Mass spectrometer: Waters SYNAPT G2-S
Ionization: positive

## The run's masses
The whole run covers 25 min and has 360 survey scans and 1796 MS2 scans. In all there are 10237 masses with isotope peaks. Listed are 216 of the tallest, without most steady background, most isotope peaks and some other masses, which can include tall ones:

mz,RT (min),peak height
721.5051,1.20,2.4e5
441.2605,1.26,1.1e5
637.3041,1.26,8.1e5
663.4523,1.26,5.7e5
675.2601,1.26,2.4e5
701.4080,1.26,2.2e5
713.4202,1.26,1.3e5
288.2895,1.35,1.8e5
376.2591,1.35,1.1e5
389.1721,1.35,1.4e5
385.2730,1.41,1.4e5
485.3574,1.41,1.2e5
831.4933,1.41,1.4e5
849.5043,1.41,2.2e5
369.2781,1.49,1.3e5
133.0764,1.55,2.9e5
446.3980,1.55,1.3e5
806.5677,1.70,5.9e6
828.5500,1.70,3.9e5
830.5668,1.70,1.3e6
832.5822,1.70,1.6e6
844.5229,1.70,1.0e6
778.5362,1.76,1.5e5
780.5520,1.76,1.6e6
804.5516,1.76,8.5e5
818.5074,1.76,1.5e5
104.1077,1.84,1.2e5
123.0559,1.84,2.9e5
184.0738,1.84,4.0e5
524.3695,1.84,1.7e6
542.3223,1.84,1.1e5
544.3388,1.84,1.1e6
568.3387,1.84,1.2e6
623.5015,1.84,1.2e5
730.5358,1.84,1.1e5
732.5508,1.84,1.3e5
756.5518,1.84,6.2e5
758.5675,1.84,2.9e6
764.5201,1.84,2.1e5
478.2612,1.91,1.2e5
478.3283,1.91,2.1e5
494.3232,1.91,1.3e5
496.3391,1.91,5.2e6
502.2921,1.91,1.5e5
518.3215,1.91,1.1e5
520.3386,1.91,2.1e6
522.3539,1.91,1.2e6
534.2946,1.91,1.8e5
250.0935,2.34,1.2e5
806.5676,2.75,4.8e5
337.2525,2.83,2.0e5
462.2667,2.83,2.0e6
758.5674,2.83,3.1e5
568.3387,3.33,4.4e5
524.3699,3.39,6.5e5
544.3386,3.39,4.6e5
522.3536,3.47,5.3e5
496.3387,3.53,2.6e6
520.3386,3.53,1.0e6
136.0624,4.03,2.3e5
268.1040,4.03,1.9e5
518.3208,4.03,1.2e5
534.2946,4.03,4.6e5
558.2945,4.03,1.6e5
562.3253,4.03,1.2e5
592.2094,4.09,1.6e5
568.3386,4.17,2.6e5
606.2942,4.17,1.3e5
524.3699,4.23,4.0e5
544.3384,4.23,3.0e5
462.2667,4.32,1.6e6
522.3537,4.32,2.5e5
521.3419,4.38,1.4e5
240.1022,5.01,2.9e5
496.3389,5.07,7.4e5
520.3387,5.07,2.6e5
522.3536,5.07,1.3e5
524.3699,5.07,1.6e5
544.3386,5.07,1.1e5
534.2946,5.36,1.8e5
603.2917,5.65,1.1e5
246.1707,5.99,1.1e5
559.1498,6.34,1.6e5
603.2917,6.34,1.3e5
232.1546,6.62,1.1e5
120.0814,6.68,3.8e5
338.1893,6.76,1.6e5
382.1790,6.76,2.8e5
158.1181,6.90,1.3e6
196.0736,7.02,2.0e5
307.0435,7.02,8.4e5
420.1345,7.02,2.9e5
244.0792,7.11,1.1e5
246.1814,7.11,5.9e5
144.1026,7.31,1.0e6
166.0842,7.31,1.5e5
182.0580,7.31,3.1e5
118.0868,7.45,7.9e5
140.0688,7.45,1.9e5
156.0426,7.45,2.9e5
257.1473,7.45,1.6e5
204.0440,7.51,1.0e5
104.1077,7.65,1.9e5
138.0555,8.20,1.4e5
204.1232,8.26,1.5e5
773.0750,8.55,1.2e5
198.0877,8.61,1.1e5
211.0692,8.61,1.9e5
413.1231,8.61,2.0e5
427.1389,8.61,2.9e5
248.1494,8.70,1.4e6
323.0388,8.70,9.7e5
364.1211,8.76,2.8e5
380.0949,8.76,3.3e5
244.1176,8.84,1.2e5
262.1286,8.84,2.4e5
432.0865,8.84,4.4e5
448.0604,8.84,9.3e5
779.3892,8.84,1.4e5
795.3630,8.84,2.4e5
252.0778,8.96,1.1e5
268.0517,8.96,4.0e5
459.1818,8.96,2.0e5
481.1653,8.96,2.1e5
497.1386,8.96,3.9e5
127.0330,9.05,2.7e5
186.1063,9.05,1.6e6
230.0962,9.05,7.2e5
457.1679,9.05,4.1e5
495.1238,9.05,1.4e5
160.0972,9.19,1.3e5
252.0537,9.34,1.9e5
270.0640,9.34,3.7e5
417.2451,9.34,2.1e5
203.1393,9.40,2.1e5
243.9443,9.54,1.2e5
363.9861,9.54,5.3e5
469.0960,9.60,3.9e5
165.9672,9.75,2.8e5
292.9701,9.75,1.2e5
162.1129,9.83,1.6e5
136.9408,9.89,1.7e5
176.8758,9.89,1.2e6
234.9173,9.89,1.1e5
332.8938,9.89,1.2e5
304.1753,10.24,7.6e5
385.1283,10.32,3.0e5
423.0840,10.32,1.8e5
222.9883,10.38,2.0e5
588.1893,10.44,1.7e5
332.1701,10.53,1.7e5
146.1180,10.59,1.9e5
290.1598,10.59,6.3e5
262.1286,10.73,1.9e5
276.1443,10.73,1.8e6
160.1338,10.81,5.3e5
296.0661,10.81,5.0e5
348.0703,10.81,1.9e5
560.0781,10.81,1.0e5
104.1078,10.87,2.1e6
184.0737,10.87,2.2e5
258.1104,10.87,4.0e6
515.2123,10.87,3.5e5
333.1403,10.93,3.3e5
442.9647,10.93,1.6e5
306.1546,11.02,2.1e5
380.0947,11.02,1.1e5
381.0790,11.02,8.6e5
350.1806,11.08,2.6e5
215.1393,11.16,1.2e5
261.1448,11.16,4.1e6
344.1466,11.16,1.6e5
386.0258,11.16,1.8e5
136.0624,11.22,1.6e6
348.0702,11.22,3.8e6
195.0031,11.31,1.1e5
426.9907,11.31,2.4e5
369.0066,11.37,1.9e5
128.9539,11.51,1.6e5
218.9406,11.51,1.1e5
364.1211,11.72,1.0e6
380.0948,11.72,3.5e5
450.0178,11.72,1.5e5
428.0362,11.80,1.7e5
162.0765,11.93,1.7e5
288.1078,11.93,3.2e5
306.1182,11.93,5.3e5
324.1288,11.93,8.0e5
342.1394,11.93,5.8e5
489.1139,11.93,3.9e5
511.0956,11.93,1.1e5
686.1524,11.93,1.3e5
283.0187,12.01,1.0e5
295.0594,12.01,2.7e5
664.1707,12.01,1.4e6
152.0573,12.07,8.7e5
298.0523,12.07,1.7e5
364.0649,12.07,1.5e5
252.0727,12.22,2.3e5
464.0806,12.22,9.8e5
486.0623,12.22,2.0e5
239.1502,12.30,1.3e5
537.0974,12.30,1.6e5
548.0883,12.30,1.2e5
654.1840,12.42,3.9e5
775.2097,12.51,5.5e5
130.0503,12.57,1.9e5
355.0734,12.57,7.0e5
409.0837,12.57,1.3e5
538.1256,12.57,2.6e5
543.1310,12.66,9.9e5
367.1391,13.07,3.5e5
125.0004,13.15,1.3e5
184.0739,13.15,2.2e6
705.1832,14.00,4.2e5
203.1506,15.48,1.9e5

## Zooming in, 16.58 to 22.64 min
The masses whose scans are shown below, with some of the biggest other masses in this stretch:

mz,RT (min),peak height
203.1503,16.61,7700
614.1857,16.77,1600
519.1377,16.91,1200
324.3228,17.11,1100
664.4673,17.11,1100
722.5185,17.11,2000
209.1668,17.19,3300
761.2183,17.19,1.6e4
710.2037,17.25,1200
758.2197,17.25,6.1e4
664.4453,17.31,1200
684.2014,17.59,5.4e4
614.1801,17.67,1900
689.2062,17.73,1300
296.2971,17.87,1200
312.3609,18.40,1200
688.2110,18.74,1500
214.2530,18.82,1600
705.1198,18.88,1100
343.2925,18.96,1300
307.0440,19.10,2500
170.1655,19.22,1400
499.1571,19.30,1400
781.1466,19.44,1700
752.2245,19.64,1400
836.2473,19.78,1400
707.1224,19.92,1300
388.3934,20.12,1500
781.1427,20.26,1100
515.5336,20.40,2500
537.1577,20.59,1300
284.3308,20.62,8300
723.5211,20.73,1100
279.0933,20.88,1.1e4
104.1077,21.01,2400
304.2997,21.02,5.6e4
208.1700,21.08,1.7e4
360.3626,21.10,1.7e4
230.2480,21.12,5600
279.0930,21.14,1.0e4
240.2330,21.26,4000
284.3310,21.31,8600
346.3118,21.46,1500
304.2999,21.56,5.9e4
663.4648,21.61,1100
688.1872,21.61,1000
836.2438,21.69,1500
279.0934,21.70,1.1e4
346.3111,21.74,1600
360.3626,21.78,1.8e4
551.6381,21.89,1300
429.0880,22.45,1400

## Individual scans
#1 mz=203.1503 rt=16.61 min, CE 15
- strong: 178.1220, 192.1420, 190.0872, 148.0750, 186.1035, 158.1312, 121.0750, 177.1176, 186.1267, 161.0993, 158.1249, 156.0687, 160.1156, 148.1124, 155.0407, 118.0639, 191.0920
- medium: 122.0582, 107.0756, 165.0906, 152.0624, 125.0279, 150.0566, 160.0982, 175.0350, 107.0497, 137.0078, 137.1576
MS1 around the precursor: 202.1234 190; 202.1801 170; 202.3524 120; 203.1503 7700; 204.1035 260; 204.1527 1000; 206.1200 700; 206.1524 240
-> No confident formula. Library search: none.

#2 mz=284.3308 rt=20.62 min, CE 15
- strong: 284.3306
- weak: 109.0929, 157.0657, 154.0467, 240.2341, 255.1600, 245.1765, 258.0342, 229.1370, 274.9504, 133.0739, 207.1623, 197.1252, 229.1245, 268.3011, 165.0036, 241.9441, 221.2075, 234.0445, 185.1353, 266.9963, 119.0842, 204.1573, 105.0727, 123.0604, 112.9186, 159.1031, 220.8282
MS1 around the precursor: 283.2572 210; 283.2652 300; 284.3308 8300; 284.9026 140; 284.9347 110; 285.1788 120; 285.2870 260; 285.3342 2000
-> Tentative composition C19H42N+.

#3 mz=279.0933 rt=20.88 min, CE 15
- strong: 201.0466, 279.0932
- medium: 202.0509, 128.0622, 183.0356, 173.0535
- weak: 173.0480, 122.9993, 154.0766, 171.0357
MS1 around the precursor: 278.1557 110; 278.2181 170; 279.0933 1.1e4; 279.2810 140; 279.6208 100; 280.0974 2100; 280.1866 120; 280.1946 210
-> Tentatively Triphenylphosphine oxide, O=P(c1ccccc1)(c1ccccc1)c1ccccc1 (C18H15OP, [M+H]+). Class: Benzene and substituted derivatives. This scan alone may not settle the call.
Candidates for C18H15OP [M+H]+, with the chance of each: Triphenylphosphine oxide, O=P(c1ccccc1)(c1ccccc1)c1ccccc1 0.69; other 0.31
Annotated peaks: 201.0466 C12H10OP+ (C6H6 lost); 279.0932 precursor

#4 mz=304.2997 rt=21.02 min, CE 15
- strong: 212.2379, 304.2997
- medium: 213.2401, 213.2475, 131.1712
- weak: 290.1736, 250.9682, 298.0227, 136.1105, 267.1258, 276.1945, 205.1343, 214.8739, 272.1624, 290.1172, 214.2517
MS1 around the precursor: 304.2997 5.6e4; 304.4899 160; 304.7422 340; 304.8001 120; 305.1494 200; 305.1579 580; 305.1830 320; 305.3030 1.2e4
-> Tentatively Benzododecinium, CCCCCCCCCCCC[N+](C)(C)Cc1ccccc1 or a related isomer (C21H38N, [M]+). Class: Benzene and substituted derivatives. This scan alone may not settle the call.
Annotated peaks: 212.2379 C14H30N+ (C7H8 lost); 304.2997 precursor

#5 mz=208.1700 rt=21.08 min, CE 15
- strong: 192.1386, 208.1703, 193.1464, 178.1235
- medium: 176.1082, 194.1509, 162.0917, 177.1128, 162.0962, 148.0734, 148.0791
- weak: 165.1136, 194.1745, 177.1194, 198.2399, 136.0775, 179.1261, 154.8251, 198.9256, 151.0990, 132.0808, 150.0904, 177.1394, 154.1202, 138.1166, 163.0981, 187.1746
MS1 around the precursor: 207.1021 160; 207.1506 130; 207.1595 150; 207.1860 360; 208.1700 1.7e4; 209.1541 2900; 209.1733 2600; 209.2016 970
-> Candidate ion formulas, none certain: C13H22NO+ 0.43. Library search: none.

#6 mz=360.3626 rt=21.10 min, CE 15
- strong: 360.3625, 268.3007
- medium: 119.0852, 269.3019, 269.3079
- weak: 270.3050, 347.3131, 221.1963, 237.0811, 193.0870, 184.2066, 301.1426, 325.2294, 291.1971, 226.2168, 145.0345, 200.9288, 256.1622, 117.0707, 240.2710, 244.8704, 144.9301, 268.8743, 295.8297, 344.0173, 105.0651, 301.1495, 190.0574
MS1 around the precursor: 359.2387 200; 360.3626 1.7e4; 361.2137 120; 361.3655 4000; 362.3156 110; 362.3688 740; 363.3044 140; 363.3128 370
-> Tentatively Cetalkonium, CCCCCCCCCCCCCCCC[N+](C)(C)Cc1ccccc1 or a related isomer (C25H46N, [M]+). Class: Benzene and substituted derivatives.
Annotated peaks: 119.0852 C9H11+; 268.3007 C18H38N+ (C7H8 lost); 360.3625 precursor

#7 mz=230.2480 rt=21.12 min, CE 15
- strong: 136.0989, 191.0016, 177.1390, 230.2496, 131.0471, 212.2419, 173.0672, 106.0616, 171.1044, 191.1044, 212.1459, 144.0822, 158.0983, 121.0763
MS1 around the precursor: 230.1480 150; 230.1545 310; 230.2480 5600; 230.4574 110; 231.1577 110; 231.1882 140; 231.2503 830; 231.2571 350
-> Tentative composition C14H32NO+. This scan alone may not settle the call. Much of the strong signal is not assigned to this ion.

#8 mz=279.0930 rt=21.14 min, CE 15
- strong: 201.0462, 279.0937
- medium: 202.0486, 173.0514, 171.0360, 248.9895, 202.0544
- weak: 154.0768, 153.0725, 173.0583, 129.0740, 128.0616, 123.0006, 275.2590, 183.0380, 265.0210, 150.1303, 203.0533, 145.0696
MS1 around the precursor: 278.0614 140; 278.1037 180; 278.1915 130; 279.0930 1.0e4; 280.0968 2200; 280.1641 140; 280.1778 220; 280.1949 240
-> Tentatively Triphenylphosphine oxide, O=P(c1ccccc1)(c1ccccc1)c1ccccc1 (C18H15OP, [M+H]+). This scan alone may not settle the call.
Candidates for C18H15OP [M+H]+, with the chance of each: Triphenylphosphine oxide, O=P(c1ccccc1)(c1ccccc1)c1ccccc1 0.70; other 0.30
Annotated peaks: 201.0462 C12H10OP+ (C6H6 lost); 279.0937 precursor

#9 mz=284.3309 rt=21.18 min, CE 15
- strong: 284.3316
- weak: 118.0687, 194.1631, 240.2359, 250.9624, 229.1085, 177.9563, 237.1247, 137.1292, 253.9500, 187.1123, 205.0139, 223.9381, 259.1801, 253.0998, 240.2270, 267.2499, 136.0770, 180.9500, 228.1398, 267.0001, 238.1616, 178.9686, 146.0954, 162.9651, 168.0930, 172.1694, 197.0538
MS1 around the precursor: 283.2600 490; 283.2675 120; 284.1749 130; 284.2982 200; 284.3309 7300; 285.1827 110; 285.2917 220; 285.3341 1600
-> Tentative composition C19H42N+.

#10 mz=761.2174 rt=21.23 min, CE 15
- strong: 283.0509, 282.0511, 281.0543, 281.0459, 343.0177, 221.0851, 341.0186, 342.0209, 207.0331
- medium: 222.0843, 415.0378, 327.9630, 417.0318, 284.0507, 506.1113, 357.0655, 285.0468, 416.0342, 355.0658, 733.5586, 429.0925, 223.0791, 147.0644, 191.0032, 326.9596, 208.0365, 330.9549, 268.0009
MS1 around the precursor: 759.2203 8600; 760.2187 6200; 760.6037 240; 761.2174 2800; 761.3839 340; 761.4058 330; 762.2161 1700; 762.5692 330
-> Reads as siloxane background ion. This scan alone may not settle the call. The spectrum may be mixed.

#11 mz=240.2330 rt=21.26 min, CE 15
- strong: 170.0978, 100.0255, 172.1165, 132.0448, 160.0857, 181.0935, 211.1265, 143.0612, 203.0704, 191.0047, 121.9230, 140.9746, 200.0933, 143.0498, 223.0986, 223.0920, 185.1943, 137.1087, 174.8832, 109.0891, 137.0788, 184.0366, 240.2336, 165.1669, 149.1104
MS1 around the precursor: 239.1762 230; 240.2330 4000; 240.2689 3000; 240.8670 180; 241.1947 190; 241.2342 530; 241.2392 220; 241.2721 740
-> Tentative composition C15H30NO+. This scan alone may not settle the call. Much of the strong signal is not assigned to this ion. The spectrum may be mixed.

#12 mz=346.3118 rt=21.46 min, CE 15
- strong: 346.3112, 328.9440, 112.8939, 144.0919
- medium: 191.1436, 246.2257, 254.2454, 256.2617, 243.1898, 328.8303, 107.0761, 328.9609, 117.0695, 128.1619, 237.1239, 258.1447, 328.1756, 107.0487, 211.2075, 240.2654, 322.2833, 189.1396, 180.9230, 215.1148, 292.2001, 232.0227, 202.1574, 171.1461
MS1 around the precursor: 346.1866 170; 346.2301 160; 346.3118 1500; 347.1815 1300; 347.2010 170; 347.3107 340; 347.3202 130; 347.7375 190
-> Fragments with one fitting formula: 117.0695 C9H9+. No confident formula. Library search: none. The spectrum may be mixed.

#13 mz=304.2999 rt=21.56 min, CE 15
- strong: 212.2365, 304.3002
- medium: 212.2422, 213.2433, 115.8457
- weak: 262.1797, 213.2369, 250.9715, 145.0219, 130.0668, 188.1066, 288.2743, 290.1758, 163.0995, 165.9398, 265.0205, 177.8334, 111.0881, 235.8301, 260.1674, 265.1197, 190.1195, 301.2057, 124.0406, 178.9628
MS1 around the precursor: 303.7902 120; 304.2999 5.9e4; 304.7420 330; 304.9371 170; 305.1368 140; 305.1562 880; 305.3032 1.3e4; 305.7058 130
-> Tentative composition C21H38N+.

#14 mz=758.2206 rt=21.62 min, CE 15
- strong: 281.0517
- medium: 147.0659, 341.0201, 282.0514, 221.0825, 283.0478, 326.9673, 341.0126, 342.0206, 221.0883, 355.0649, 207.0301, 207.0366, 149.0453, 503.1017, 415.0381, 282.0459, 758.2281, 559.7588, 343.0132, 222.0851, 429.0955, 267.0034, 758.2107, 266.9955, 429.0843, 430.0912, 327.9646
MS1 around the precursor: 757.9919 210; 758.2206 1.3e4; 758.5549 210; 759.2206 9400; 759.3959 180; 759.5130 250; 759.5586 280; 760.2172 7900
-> Reads as siloxane background ion.

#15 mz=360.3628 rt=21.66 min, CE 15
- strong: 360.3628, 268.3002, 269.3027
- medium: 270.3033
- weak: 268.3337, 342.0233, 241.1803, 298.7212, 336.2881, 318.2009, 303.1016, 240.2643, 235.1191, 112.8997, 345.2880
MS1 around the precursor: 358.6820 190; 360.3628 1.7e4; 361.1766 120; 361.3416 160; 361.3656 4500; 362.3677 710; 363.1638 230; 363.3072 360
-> Tentatively Cetalkonium, CCCCCCCCCCCCCCCC[N+](C)(C)Cc1ccccc1 or a related isomer (C25H46N, [M]+).
Annotated peaks: 268.3002 C18H38N+ (C7H8 lost); 360.3628 precursor

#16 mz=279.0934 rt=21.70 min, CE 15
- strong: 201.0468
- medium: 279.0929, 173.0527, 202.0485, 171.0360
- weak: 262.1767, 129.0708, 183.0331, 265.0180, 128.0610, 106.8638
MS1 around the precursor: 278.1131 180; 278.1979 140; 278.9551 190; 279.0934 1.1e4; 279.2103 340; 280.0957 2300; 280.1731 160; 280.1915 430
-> Tentatively Triphenylphosphine oxide, O=P(c1ccccc1)(c1ccccc1)c1ccccc1 (C18H15OP, [M+H]+). Class: Benzene and substituted derivatives. This scan alone may not settle the call.
Candidates for C18H15OP [M+H]+, with the chance of each: Triphenylphosphine oxide, O=P(c1ccccc1)(c1ccccc1)c1ccccc1 0.54; other 0.46
Annotated peaks: 201.0468 C12H10OP+ (C6H6 lost); 279.0929 precursor

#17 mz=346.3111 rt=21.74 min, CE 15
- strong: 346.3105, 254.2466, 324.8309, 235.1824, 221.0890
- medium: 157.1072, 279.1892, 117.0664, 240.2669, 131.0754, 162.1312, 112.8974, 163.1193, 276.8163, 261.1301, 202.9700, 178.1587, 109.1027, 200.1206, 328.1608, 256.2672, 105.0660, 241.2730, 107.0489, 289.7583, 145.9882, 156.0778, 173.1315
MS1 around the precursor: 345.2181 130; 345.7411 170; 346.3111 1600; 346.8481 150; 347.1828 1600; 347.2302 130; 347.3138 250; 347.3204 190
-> Tentative composition C23H40NO+. This scan alone may not settle the call. Much of the strong signal is not assigned to this ion. The spectrum may be mixed.

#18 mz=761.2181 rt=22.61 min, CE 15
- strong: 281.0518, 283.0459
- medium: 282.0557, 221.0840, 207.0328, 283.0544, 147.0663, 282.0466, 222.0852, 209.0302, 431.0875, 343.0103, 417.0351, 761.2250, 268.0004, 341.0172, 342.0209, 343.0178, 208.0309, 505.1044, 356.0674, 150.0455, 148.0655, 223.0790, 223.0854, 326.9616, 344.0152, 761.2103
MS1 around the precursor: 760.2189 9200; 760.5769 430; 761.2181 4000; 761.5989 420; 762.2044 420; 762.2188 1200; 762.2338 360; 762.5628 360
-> Reads as siloxane background ion. The spectrum may be mixed.

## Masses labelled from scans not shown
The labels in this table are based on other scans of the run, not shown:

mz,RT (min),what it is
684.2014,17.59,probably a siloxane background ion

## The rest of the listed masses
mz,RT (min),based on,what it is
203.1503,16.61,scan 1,not assigned
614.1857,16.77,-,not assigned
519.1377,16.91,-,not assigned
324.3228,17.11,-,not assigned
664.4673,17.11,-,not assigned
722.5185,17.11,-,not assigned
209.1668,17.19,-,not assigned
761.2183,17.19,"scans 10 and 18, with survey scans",probably an isotope peak of 758.2197
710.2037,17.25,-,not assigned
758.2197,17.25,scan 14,probably a siloxane background ion
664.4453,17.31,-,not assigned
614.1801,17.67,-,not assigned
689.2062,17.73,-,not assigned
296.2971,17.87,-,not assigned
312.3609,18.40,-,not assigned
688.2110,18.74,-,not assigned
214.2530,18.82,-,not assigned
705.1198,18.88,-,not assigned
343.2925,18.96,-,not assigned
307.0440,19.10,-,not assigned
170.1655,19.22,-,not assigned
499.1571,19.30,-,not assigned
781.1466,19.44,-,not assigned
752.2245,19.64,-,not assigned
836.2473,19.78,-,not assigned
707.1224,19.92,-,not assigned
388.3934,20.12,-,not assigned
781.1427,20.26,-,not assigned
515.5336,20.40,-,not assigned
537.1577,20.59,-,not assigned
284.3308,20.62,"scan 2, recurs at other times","tentatively C19H42N+ (perhaps background, or a peak's tail)"
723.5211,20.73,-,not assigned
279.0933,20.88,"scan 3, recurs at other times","tentatively Triphenylphosphine oxide, C18H15OP [M+H]+, usually a lab contaminant (perhaps background, or a peak's tail)"
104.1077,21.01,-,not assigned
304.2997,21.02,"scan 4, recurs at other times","tentatively Benzododecinium or an isomer, C21H38N [M]+, usually a lab contaminant (perhaps background, or a peak's tail)"
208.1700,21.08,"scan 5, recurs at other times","not assigned (perhaps background, or a peak's tail)"
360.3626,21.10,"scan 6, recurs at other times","tentatively Cetalkonium or an isomer, C25H46N [M]+, usually a lab contaminant (perhaps background, or a peak's tail)"
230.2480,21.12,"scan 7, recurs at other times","tentatively C14H32NO+ (the spectrum may be mixed) (perhaps background, or a peak's tail)"
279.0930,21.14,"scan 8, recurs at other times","tentatively Triphenylphosphine oxide, C18H15OP [M+H]+, usually a lab contaminant (perhaps background, or a peak's tail)"
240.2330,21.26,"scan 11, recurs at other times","tentatively C15H30NO+ (the spectrum may be mixed) (perhaps background, or a peak's tail)"
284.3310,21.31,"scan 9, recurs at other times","tentatively C19H42N+ (perhaps background, or a peak's tail)"
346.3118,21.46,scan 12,not assigned
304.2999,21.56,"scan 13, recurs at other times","tentatively C21H38N+ (perhaps background, or a peak's tail)"
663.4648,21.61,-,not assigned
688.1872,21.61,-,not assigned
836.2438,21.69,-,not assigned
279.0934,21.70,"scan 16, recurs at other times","tentatively Triphenylphosphine oxide, C18H15OP [M+H]+, usually a lab contaminant (perhaps background, or a peak's tail)"
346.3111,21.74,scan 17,tentatively C23H40NO+ (the spectrum may be mixed)
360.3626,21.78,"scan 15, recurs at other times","tentatively Cetalkonium or an isomer, C25H46N [M]+, usually a lab contaminant (perhaps background, or a peak's tail)"
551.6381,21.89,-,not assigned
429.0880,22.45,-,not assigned